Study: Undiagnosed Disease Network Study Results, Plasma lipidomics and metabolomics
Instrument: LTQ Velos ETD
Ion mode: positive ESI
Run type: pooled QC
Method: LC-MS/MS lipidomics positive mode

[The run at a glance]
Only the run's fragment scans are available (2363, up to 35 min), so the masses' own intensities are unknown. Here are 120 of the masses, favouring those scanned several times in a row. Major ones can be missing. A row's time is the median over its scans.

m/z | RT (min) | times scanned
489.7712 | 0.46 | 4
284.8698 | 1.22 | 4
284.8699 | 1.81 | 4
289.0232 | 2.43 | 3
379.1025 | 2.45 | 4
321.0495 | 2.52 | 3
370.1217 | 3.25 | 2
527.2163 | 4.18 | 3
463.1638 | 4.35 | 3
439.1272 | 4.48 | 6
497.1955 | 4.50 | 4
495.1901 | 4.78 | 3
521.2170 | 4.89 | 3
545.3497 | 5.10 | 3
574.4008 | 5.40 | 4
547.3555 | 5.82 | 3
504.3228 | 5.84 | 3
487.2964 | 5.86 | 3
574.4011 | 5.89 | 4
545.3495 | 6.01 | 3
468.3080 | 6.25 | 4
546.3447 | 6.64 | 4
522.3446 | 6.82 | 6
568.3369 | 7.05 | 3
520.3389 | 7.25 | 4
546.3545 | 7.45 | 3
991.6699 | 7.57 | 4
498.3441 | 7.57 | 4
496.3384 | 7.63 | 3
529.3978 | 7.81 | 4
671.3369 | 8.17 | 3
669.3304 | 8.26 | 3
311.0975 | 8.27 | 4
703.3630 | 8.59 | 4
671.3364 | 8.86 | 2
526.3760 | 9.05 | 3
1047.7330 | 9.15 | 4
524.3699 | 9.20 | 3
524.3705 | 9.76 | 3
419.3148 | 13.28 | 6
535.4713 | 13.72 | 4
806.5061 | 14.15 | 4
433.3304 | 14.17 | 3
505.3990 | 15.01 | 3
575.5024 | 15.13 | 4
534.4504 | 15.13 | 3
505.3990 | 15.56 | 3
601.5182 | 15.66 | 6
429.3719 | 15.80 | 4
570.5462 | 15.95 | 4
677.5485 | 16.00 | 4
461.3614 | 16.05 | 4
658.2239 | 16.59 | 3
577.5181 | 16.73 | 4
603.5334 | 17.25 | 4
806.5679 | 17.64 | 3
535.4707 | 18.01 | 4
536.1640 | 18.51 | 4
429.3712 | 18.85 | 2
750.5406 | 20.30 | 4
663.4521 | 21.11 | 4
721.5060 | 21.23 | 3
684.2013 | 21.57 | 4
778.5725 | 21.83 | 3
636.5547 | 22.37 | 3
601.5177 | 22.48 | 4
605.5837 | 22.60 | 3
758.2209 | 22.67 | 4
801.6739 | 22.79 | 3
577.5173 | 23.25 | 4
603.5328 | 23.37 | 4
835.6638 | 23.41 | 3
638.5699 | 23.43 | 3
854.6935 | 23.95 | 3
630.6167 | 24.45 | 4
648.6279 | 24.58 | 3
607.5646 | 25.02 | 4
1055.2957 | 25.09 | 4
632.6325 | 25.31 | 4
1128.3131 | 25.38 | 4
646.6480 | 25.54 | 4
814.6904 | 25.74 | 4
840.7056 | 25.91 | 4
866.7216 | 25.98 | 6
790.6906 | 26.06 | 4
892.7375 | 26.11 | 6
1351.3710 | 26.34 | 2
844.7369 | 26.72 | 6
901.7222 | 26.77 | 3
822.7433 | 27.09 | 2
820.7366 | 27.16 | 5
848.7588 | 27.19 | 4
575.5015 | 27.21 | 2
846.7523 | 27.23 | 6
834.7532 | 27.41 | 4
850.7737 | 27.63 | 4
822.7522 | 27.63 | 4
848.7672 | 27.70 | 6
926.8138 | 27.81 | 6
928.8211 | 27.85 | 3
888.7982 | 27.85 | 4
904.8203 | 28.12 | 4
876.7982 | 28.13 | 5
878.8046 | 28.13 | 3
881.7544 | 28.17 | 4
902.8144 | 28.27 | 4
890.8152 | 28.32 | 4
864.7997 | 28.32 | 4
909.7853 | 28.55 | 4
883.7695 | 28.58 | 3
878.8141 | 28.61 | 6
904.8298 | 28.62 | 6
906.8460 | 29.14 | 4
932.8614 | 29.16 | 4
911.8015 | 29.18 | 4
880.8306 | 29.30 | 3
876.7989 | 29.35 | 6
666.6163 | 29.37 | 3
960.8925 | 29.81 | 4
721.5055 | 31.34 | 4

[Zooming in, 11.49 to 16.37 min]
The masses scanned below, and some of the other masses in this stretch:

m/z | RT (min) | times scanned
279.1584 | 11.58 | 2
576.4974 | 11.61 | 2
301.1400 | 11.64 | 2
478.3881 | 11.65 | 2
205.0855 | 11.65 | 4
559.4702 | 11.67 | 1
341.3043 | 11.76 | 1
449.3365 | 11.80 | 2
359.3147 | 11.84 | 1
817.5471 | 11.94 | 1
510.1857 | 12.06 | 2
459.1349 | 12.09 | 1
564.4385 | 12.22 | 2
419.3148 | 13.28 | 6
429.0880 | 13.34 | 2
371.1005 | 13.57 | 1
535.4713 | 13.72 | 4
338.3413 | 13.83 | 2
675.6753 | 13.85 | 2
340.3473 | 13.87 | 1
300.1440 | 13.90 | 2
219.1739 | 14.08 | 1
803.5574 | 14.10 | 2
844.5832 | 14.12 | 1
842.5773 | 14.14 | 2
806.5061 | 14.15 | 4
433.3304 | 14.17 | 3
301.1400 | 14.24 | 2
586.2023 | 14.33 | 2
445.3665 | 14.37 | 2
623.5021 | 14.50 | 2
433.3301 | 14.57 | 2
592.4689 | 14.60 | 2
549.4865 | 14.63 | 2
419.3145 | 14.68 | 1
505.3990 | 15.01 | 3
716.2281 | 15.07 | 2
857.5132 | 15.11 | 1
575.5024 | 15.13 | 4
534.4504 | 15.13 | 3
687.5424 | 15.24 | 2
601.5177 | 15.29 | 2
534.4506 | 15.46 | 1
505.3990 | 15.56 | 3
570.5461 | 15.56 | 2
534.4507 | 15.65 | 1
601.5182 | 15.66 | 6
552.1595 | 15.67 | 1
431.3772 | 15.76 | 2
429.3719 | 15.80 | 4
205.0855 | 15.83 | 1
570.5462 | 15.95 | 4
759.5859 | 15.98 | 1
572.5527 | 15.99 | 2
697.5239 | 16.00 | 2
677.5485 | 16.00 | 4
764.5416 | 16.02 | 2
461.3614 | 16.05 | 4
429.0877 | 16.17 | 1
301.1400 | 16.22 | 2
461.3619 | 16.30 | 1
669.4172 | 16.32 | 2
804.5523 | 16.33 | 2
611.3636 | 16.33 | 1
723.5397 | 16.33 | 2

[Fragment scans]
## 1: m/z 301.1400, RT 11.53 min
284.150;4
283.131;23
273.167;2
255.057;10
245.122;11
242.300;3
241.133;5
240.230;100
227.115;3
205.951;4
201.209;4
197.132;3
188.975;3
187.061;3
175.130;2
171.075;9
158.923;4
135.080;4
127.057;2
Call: Composition C16H22NaO4+; not identified further. This scan alone may not settle the call.

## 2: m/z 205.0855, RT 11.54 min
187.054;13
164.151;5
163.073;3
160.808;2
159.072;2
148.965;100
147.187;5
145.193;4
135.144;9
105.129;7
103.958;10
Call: Ion formula probably C12H13O3+. This scan alone may not settle the call. Some main peaks are unassigned, so the spectrum may be mixed.

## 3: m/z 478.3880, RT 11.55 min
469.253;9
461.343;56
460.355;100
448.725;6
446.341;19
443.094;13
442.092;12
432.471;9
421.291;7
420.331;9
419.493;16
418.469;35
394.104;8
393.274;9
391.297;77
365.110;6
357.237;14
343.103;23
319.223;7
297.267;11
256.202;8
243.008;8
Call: Ion formula probably C29H52NO4+. Some main peaks are unassigned, so the spectrum may be mixed.

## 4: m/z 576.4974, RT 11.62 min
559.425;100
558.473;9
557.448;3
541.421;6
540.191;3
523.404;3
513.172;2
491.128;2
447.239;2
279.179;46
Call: Composition C36H66NO4+; not identified further. This scan alone may not settle the call. Some main peaks are unassigned, so the spectrum may be mixed.

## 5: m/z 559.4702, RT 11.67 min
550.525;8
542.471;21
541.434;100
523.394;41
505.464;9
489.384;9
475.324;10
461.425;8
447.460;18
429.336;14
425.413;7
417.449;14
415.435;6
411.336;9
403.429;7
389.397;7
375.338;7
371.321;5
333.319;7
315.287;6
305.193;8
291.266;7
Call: Ion formula probably C36H63O4+. This scan alone may not settle the call. Some main peaks are unassigned, so the spectrum may be mixed.

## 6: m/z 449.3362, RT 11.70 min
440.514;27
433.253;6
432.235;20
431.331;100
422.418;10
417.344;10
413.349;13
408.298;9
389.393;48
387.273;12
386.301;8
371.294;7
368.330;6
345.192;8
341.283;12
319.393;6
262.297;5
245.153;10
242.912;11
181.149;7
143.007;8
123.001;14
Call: Ion formula probably C26H45N2O4+.

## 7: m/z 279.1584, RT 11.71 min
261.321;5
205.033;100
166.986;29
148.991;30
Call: Ion formula probably C16H23O4+. Some main peaks are unassigned, so the spectrum may be mixed.

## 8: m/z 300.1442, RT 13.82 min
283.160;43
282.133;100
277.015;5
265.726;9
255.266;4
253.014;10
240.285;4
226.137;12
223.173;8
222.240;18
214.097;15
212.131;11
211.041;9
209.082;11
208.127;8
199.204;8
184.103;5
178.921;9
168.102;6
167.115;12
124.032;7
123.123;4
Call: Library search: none. No formula scored well. Neutral losses: H2O to 282.133, C3H9NO2 to 209.082. Fragments with one fitting formula: 168.102 C9H14NO2+.

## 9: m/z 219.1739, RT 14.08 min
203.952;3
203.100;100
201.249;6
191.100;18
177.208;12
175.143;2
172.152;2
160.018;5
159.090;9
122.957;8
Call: Ion formula probably C15H23O+. This scan alone may not settle the call. Some main peaks are unassigned, so the spectrum may be mixed.

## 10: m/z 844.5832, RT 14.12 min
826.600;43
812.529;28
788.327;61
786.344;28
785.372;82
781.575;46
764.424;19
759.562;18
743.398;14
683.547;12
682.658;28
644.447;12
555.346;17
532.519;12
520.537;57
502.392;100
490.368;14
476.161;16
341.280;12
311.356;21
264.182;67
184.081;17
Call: A weak lead: PA 46:9, C49H79O8P, [M+NH4]+.

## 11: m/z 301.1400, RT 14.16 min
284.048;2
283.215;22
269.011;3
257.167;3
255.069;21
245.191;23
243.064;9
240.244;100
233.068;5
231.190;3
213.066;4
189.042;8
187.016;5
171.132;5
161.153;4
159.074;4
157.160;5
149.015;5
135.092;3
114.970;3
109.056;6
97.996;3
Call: Composition C16H22NaO4+; not identified further. Another ion of the same compound would help confirm this.

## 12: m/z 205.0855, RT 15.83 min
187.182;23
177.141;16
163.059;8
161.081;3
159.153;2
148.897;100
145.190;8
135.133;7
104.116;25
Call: Ion formula probably C12H13O3+. This scan alone may not settle the call. Some main peaks are unassigned, so the spectrum may be mixed.

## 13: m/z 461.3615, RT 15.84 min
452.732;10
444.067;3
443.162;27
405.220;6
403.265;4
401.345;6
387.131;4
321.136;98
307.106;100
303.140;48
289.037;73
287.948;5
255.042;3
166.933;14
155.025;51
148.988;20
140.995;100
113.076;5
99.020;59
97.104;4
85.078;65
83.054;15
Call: Composition C29H49O4+; not identified further. This scan alone may not settle the call. Some main peaks are unassigned, so the spectrum may be mixed.

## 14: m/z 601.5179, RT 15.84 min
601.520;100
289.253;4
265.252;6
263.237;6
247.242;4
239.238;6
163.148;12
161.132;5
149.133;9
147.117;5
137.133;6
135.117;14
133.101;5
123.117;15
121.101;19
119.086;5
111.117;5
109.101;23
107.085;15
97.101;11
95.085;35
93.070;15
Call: Ion C39H69O4+, likely [M+H-H2O]+ of C39H70O5; structure open. Estimated probability 0.83.
Peak assignments: 93.070 = C7H9+; 95.085 = C7H11+; 97.101 = C7H13+; 107.085 = C8H11+; 109.101 = C8H13+; 111.117 = C8H15+; 119.086 = C9H11+; 121.101 = C9H13+; 123.117 = C9H15+; 133.101 = C10H13+; 135.117 = C10H15+; 137.133 = C10H17+; 147.117 = C11H15+; 149.133 = C11H17+; 161.132 = C12H17+; 163.148 = C12H19+; 239.238 = C16H31O+; 247.242 = C18H31+; 263.237 = C18H31O+; 265.252 = C18H33O+; 289.253 = C20H33O+; 601.520 = C39H69O4+ precursor

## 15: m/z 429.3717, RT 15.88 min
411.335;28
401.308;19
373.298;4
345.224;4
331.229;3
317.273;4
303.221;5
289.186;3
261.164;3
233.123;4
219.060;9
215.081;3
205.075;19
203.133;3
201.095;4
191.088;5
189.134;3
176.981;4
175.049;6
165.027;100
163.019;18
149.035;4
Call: Composition C29H49O2+; not identified further. This scan alone may not settle the call. Some main peaks are unassigned, so the spectrum may be mixed.

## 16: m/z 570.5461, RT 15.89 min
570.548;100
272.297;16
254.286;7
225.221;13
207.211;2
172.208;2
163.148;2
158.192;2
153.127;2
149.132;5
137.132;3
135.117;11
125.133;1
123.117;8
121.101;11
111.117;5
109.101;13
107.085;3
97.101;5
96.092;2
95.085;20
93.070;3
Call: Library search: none. No formula scored well. Fragments with one fitting formula: 163.148 C12H19+, 153.127 C10H17O+, 149.132 C11H17+, 137.132 C10H17+, 135.117 C10H15+, 125.133 C9H17+, 123.117 C9H15+, 121.101 C9H13+, 111.117 C8H15+, 109.101 C8H13+, 107.085 C8H11+, 97.101 C7H13+, 95.085 C7H11+, 93.070 C7H9+.

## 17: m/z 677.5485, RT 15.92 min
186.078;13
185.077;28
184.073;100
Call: Ion formula probably C37H76N2O6P+. The selected precursor is its M+2 isotope peak. Estimated probability 0.58.

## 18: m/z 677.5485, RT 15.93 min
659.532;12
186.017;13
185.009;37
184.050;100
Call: Ion formula probably C37H76N2O6P+. The selected precursor is its M+2 isotope peak.

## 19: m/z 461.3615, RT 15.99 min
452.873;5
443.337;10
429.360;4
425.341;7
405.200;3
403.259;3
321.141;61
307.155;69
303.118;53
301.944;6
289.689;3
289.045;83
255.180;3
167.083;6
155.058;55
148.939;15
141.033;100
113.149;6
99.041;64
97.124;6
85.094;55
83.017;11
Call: Ion formula probably C29H49O4+. Some main peaks are unassigned, so the spectrum may be mixed.

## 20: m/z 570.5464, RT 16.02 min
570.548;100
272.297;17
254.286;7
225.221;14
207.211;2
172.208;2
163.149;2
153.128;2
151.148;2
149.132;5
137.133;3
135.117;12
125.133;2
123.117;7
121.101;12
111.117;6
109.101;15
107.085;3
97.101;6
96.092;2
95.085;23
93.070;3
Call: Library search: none. No formula scored well. Fragments with one fitting formula: 163.149 C12H19+, 153.128 C10H17O+, 151.148 C11H19+, 149.132 C11H17+, 137.133 C10H17+, 135.117 C10H15+, 125.133 C9H17+, 123.117 C9H15+, 121.101 C9H13+, 111.117 C8H15+, 109.101 C8H13+, 107.085 C8H11+, 97.101 C7H13+, 95.085 C7H11+, 93.070 C7H9+.

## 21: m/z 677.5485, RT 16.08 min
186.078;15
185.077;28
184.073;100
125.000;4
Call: Ion formula probably C37H76N2O6P+. The selected precursor is its M+2 isotope peak. Estimated probability 0.68.

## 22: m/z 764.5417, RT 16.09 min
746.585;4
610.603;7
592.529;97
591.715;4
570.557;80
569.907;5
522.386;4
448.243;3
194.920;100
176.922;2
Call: Ion formula probably C40H79NO10P+. Estimated probability 0.66. Class: Glycerophospholipids.
Peak assignments: 592.529 = C37H70NO4+

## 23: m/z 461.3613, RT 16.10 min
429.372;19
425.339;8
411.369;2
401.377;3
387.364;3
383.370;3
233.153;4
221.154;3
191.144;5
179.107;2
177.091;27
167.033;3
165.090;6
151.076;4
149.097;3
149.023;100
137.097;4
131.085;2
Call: Ion formula probably C29H49O4+. Estimated probability 0.83.
Peak assignments: 137.097 = C9H13O+; 149.023 = C8H5O3+; 165.090 = C10H13O2+; 177.091 = C11H13O2+; 191.144 = C13H19O+; 233.153 = C15H21O2+; 425.339 = C29H45O2+ (loss of 2 H2O)

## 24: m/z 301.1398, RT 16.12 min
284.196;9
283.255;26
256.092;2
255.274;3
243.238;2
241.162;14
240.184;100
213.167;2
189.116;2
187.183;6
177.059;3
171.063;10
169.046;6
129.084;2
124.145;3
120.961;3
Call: Ion formula probably C16H22NaO4+. Another ion of the same compound would help confirm this.

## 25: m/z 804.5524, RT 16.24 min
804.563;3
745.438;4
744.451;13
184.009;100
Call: Ion formula probably C46H79NO8P+.

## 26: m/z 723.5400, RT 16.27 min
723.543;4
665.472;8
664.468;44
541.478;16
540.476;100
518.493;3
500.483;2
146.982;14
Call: A weak lead: SM 34:2;O2, C39H77N2O6P, [M+Na]+. Estimated probability 0.54.
Peak assignments: 146.982 = C2H5NaO4P+; 664.468 = C36H68NNaO6P+ (loss of C3H9N); 723.543 = C39H77N2NaO6P+ precursor

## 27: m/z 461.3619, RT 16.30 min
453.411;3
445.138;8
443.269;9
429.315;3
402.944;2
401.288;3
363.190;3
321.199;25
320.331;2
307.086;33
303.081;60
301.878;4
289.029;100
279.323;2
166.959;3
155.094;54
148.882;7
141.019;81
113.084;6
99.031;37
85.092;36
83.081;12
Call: Composition C29H49O4+; not identified further. This scan alone may not settle the call. Some main peaks are unassigned, so the spectrum may be mixed.

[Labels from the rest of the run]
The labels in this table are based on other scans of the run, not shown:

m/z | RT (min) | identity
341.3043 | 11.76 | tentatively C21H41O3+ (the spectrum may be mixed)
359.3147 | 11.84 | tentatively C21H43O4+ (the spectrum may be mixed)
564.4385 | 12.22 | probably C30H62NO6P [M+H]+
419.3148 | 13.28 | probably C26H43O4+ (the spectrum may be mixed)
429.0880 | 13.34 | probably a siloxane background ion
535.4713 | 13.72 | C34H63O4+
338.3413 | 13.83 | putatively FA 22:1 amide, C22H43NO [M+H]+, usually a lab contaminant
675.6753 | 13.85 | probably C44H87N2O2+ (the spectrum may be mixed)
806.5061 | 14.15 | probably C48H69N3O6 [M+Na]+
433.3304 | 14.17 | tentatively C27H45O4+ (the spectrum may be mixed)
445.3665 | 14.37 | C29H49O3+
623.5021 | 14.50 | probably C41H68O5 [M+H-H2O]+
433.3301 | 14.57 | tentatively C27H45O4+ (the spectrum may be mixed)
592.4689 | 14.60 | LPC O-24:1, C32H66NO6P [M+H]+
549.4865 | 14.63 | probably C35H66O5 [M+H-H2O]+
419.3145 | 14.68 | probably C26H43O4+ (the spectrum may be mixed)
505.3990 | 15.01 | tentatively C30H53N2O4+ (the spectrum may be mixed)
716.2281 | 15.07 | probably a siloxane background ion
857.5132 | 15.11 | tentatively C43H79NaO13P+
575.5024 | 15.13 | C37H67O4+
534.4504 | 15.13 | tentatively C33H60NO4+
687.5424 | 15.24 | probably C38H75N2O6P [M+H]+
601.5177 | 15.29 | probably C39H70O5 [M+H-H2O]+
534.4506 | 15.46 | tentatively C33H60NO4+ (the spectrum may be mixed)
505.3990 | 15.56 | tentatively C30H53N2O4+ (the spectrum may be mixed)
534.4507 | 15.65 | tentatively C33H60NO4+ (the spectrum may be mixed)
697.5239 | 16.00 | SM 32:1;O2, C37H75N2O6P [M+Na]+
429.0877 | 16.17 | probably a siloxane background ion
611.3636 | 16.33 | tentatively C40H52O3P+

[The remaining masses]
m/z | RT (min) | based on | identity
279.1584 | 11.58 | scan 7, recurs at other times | tentatively C16H23O4+ (the spectrum may be mixed) (perhaps background, or a peak's tail)
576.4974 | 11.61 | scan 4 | probably C36H66NO4+ (the spectrum may be mixed)
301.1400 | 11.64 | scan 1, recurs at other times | probably C16H22NaO4+ (perhaps background, or a peak's tail)
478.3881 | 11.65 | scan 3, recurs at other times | tentatively C29H52NO4+ (the spectrum may be mixed) (perhaps background, or a peak's tail)
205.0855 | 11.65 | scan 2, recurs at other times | tentatively C12H13O3+ (the spectrum may be mixed) (perhaps background, or a peak's tail)
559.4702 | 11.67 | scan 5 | tentatively C36H63O4+ (the spectrum may be mixed)
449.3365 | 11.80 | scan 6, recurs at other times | tentatively C26H45N2O4+ (perhaps background, or a peak's tail)
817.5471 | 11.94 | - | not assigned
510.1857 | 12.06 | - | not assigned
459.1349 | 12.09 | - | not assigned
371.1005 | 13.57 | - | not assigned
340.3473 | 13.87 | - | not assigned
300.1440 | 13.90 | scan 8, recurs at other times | not assigned (perhaps background, or a peak's tail)
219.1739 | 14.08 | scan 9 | tentatively C15H23O+ (the spectrum may be mixed)
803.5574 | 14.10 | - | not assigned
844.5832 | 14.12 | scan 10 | tentatively PA 46:9, C49H79O8P [M+NH4]+
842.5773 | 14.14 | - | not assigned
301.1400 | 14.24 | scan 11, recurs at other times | probably C16H22NaO4+ (perhaps background, or a peak's tail)
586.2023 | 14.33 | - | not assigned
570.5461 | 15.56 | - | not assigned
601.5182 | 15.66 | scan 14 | probably C39H70O5 [M+H-H2O]+
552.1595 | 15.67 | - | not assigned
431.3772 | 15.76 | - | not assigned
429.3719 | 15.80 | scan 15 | probably C29H49O2+ (the spectrum may be mixed)
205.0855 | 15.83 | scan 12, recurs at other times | tentatively C12H13O3+ (the spectrum may be mixed) (perhaps background, or a peak's tail)
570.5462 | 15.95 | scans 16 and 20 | not assigned
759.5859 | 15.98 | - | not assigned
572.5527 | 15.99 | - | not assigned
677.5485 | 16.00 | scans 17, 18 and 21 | perhaps an isotope peak of C37H76N2O6P+
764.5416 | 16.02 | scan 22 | tentatively C40H79NO10P+
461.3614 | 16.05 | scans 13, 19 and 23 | probably C29H49O4+ (the spectrum may be mixed)
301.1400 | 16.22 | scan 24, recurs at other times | tentatively C16H22NaO4+ (perhaps background, or a peak's tail)
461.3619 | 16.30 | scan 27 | probably C29H49O4+ (the spectrum may be mixed)
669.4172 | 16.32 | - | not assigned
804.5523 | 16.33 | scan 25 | tentatively C46H79NO8P+
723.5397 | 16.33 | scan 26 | tentatively SM 34:2;O2, C39H77N2O6P [M+Na]+